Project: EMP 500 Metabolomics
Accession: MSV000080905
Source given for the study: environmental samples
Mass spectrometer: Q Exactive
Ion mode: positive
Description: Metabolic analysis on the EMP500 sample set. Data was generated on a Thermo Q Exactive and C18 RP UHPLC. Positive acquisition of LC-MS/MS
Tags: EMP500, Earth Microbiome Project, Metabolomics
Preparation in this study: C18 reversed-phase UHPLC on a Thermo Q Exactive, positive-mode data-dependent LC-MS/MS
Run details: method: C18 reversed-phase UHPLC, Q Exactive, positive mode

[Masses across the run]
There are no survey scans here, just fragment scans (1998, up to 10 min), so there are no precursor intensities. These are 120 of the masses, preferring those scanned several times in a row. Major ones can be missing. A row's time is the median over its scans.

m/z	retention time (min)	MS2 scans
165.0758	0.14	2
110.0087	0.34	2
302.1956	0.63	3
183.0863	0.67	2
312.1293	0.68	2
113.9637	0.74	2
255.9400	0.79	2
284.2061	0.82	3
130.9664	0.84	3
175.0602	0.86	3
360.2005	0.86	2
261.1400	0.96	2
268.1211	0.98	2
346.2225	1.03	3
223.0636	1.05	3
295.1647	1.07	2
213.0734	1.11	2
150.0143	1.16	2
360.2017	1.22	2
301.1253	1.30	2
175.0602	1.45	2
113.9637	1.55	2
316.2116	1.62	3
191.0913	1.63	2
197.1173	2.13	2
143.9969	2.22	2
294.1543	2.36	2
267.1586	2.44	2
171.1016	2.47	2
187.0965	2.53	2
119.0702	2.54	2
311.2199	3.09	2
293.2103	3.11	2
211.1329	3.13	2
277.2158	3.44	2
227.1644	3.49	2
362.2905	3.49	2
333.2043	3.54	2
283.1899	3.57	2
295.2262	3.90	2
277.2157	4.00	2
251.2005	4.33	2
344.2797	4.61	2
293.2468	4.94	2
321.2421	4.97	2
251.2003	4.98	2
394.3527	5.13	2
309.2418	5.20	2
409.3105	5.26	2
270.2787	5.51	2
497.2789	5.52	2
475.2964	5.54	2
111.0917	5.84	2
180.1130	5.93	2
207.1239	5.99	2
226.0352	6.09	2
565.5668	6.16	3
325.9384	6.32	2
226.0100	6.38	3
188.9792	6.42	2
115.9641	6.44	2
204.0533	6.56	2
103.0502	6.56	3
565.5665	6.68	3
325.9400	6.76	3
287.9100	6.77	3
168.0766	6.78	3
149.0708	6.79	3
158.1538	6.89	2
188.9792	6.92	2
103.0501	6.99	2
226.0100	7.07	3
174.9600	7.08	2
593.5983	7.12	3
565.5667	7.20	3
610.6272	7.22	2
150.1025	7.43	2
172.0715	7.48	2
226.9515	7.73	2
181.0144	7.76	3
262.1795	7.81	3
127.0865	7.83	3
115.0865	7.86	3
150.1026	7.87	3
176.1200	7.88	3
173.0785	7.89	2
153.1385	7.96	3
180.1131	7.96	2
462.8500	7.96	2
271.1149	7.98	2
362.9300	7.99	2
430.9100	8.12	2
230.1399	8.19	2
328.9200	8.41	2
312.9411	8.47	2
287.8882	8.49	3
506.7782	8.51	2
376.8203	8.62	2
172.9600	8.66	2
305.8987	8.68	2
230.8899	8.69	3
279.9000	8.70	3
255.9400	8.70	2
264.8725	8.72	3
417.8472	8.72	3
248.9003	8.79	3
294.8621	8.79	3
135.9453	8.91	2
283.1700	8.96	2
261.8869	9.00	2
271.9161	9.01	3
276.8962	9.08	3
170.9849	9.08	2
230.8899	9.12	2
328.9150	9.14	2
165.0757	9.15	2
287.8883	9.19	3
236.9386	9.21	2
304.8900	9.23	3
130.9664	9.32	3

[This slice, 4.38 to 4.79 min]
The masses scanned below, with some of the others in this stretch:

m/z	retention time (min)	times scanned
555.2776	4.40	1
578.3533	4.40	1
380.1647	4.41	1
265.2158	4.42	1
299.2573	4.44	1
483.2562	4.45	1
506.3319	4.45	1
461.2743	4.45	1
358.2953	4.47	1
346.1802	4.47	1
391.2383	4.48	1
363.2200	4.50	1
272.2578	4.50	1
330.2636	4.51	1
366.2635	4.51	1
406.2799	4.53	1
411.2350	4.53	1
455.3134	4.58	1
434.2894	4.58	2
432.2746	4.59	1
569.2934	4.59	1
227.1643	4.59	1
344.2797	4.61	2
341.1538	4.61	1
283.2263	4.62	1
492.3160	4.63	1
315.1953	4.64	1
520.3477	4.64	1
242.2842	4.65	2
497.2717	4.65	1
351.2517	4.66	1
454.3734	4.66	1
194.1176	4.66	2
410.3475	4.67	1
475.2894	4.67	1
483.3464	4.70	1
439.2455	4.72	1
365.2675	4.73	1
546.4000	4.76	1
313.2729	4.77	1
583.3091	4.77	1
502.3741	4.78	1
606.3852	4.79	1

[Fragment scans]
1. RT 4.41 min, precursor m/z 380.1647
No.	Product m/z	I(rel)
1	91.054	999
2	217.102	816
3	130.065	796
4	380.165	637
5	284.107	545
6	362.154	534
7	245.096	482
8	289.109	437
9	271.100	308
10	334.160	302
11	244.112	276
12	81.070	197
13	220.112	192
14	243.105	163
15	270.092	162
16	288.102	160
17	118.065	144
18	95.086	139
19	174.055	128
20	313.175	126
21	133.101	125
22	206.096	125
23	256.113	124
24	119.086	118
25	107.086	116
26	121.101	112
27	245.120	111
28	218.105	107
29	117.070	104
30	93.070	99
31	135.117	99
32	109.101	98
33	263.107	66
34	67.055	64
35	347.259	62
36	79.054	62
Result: Fragment formulas: 217.102 C17H13+, 130.065 C9H8N+, 91.054 C7H7+. Ion C26H22NO2+, likely [M+H]+ of C26H21NO2; structure open.

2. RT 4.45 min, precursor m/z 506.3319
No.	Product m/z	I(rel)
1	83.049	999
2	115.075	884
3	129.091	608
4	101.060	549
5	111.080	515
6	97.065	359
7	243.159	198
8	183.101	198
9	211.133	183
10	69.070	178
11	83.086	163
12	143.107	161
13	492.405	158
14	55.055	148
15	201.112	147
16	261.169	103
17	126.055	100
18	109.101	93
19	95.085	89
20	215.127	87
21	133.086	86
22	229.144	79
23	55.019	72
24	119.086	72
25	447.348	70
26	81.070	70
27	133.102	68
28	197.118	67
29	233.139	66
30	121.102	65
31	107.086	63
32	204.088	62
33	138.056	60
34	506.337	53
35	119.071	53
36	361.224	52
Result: Ion C25H48NO9+, likely [M+NH4]+ of C25H44O9; structure open.

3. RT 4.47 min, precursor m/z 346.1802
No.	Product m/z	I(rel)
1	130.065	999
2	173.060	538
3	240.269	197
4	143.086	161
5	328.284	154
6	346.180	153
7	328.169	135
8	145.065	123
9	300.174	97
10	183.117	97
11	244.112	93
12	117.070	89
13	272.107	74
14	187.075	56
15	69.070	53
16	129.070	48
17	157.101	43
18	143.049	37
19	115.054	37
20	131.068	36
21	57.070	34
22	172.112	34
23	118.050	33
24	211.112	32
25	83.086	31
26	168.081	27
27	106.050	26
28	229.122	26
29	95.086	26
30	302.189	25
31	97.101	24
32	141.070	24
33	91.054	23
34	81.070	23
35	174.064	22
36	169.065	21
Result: Fragment formulas: 173.060 C11H9O2+, 143.086 C11H11+, 130.065 C9H8N+. Ion formula C23H24NO2+; adduct and structure open.

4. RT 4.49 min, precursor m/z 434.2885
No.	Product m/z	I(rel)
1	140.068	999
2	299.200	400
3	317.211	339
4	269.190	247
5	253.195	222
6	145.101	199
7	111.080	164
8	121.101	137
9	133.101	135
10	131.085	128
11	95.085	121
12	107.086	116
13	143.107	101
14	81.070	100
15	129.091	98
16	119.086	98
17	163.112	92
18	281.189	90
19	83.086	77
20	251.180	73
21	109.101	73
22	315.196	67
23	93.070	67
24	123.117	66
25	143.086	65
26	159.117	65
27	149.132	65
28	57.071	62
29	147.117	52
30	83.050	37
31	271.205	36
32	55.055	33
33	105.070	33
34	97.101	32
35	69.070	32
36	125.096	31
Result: Best ion formula, uncertain: C25H40NO5+.
Candidates for C25H36O5 [M+NH4]+, with the chance of each: manoalide, CC(=CCCC1=CCC(C2=CC(=O)OC2O)OC1O)CCC1=C(C)CCCC1(C)C 20% | 3alpha-Angeloyloxypterokaurene L3, C=C1CC23CCC4C(C)(C(=O)O)C(OC(=O)C(C)=CC)CCC4(C)C2(O)CCC1C3 5% | something else 75%

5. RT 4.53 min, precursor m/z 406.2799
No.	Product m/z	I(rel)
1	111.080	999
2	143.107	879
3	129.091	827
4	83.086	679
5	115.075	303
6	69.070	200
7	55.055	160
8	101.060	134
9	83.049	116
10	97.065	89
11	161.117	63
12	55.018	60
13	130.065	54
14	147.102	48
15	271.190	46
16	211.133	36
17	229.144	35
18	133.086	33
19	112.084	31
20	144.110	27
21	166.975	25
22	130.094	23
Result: Ion C20H40NO7+, likely [M+NH4]+ of C20H36O7; structure open.

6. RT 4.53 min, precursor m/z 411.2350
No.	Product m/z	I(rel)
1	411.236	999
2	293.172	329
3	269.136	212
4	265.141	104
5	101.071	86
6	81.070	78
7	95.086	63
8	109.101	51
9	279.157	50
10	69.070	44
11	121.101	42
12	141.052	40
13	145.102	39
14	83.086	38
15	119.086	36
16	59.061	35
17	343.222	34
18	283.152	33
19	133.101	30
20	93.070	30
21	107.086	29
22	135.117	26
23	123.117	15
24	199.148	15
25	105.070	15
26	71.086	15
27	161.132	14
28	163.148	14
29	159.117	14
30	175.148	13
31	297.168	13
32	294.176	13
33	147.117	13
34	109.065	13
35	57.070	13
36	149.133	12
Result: Appears at about the same time as scan 5, and together they fit one molecule, C20H36O7, as [M+NH4]+ there and [M+Na]+ here. That would make the ion C20H36NaO7+.

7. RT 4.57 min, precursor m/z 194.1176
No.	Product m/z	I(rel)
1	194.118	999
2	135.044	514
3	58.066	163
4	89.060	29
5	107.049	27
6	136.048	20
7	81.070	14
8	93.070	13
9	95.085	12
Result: Ion C11H16NO2+, likely [M]+ of C11H16NO2; structure open.
Candidates for C11H16NO2 [M]+, with the chance of each: (4-carboxyphenyl)methyl-trimethylazanium, C[N+](C)(C)Cc1ccc(C(=O)O)cc1 57% | (3-carboxyphenyl)methyl-trimethylazanium, C[N+](C)(C)Cc1cccc(C(=O)O)c1 6% | something else 37%

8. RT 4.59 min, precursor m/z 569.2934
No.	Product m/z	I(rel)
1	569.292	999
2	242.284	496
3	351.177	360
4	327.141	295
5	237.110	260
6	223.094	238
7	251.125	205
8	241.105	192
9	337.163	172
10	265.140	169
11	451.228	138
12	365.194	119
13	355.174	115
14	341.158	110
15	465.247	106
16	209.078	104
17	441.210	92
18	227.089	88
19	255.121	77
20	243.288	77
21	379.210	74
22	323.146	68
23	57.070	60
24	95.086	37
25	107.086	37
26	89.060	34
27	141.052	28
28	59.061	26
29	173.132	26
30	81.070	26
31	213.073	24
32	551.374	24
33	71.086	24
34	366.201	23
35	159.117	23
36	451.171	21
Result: Ion C27H46NaO11+, likely [M+Na]+ of C27H46O11; structure open. Another ion of the same compound would help confirm this.

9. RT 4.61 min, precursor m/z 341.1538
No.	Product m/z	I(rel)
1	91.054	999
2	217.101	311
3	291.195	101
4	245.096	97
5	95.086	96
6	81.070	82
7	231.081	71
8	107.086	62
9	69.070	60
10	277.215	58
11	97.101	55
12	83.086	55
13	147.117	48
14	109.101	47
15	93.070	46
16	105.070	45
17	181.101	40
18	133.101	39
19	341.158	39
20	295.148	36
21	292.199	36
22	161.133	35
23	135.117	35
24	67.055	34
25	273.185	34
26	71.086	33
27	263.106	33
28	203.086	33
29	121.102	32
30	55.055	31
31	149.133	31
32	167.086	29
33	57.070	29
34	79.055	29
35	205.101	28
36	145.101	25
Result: Formula candidates: C24H21O2+, score 0.77. Under C24H21O2+: fragment formulas: 245.096 C18H13O+, 217.101 C17H13+, 95.086 C7H11+, 91.054 C7H7+.

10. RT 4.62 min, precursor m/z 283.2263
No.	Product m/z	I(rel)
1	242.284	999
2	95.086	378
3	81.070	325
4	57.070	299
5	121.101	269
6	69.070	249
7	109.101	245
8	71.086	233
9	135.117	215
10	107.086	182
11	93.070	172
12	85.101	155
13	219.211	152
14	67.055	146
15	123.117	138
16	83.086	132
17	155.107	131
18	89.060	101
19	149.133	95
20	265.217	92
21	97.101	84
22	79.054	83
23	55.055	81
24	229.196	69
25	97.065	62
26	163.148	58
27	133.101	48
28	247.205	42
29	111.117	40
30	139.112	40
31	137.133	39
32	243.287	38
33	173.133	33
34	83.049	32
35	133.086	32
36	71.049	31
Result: Ion formula C17H31O3+; adduct and structure open. This scan alone may not settle the call.

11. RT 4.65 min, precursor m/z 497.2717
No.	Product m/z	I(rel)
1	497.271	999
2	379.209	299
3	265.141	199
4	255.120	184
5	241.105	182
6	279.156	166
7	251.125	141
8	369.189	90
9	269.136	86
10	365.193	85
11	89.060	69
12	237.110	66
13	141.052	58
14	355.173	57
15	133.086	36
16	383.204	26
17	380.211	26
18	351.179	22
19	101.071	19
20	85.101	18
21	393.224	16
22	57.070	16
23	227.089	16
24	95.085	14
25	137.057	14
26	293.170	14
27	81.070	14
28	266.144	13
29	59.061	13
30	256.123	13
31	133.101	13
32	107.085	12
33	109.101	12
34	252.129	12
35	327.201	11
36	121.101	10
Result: Best ion formula, uncertain: C24H42NaO9+.

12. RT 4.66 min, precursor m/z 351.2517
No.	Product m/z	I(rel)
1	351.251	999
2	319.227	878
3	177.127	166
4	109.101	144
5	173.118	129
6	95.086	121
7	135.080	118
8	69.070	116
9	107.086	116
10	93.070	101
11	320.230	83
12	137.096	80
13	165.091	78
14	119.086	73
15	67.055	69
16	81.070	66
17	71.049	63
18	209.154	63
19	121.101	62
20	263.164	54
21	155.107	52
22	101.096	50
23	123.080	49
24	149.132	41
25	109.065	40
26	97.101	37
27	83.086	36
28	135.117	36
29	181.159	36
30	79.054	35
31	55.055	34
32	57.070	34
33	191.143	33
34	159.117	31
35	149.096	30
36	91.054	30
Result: Ion C21H35O4+, likely [M+H]+ of C21H34O4; structure open.

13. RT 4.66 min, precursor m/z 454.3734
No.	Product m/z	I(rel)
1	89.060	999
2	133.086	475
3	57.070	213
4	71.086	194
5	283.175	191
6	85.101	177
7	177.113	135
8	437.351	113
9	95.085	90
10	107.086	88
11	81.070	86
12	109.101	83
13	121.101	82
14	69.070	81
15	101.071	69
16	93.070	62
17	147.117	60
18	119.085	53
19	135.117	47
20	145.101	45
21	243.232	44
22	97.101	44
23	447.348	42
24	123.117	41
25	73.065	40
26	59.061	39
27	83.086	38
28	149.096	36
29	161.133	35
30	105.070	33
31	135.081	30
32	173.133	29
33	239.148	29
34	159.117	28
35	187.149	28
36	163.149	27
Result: Tentatively CCCCCCCCCCCOCCOCCOCCOCCOCCOCCO or a related isomer (C23H48O7, [M+NH4]+).

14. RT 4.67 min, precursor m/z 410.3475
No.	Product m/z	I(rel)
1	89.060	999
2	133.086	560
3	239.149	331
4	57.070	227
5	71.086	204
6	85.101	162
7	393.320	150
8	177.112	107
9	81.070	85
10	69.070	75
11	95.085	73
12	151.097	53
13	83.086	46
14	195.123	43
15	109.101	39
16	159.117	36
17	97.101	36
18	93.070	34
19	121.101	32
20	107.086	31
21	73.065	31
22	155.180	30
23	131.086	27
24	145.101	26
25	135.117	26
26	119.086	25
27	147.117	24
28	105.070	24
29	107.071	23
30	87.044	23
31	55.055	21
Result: Tentatively 2-[2-[2-[2-(2-undecoxyethoxy)ethoxy]ethoxy]ethoxy]ethanol, CCCCCCCCCCCOCCOCCOCCOCCOCCO or a related isomer (C21H44O6, [M+NH4]+).

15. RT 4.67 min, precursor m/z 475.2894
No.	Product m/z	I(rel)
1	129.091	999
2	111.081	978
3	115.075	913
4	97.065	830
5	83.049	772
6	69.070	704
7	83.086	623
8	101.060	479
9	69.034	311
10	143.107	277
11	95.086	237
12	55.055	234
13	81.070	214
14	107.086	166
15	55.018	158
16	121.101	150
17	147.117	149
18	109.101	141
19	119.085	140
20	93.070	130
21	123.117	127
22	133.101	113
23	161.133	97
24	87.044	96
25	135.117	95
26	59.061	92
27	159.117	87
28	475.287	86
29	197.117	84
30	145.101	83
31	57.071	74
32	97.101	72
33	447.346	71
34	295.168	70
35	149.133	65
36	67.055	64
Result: Peaks explained: 129.091 C7H13O2+, 115.075 C6H11O2+, 111.081 C7H11O+, 97.065 C6H9O+, 83.049 C5H7O+, 69.070 C5H9+. Best ion formula, uncertain: C24H43O9+.
Candidates for C24H42O9 [M+H]+, with the chance of each: CC1CC(O)CCC(OC2CC(C)C(O)C(C)O2)C(C)C(=O)OCC(C)(O)C(O)C(C)C1=O 10% | CCCC1OC(C)CC(CC(O)CC(CC(C)OC(C)=O)OC(=O)C(C)CC(=O)C(C)O)O1 5% | COC1(C)CC(OC2CCC(C)(O)CC(C)C(=O)C(C)C(O)C(O)COC(=O)C2C)OC1C 4% | something else 81%

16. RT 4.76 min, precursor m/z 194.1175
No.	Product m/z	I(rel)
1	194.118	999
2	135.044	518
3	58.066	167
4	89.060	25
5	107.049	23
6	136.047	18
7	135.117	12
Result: Ion C11H16NO2+, likely [M]+ of C11H16NO2; structure open.
Candidates for C11H16NO2 [M]+, with the chance of each: (4-carboxyphenyl)methyl-trimethylazanium, C[N+](C)(C)Cc1ccc(C(=O)O)cc1 57% | (3-carboxyphenyl)methyl-trimethylazanium, C[N+](C)(C)Cc1cccc(C(=O)O)c1 6% | something else 37%

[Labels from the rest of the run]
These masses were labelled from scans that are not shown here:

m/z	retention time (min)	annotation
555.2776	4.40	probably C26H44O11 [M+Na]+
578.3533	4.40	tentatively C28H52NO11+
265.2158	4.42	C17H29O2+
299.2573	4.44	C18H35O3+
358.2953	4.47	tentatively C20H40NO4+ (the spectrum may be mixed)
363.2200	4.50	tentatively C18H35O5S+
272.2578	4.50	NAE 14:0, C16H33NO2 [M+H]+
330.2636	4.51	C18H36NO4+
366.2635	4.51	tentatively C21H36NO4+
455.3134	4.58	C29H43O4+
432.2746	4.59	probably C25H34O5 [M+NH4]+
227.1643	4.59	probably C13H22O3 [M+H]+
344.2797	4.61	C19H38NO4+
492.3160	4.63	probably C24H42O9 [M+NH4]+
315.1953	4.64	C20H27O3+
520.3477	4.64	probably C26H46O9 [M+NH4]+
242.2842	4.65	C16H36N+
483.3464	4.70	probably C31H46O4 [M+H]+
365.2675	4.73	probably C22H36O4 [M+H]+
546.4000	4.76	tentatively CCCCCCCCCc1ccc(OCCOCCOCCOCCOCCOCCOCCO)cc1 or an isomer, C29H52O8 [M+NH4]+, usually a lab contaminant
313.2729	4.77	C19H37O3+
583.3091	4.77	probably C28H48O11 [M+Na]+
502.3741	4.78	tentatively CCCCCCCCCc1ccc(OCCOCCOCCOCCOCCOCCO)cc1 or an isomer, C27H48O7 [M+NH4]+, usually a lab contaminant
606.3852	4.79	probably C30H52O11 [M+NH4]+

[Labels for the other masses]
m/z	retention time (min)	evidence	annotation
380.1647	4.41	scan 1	probably C26H21NO2 [M+H]+
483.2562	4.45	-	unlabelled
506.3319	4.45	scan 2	probably C25H44O9 [M+NH4]+
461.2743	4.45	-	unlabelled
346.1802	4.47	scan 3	C23H24NO2+
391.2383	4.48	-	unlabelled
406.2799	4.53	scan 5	probably C20H36O7 [M+NH4]+
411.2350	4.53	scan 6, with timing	probably [M+Na]+ of the molecule that gives 406.2799 (C20H36O7)
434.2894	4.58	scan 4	tentatively C25H40NO5+
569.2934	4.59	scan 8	probably C27H46O11 [M+Na]+
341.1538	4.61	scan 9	unlabelled
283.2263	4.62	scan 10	probably C17H31O3+
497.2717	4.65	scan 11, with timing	probably [M+Na]+ of the molecule that gives 492.3160 (C24H42O9)
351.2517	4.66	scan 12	probably C21H34O4 [M+H]+
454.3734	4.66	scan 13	tentatively CCCCCCCCCCCOCCOCCOCCOCCOCCOCCO or an isomer, C23H48O7 [M+NH4]+, usually a lab contaminant
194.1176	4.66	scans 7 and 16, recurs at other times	probably C11H16NO2 [M]+ (perhaps background, or a peak's tail)
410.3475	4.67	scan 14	tentatively 2-[2-[2-[2-(2-undecoxyethoxy)ethoxy]ethoxy]ethoxy]ethanol or an isomer, C21H44O6 [M+NH4]+, usually a lab contaminant
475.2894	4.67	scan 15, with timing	probably [M+H]+ of the molecule that gives 492.3160 (C24H42O9)
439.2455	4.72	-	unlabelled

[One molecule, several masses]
- At 4.53 min, 2 masses probably come from one molecule, C20H36O7: 406.2799 [M+NH4]+ and 411.2350 [M+Na]+.
- At 4.63 min, 3 masses probably come from one molecule, C24H42O9: 492.3160 [M+NH4]+, 475.2894 [M+H]+ and 497.2717 [M+Na]+.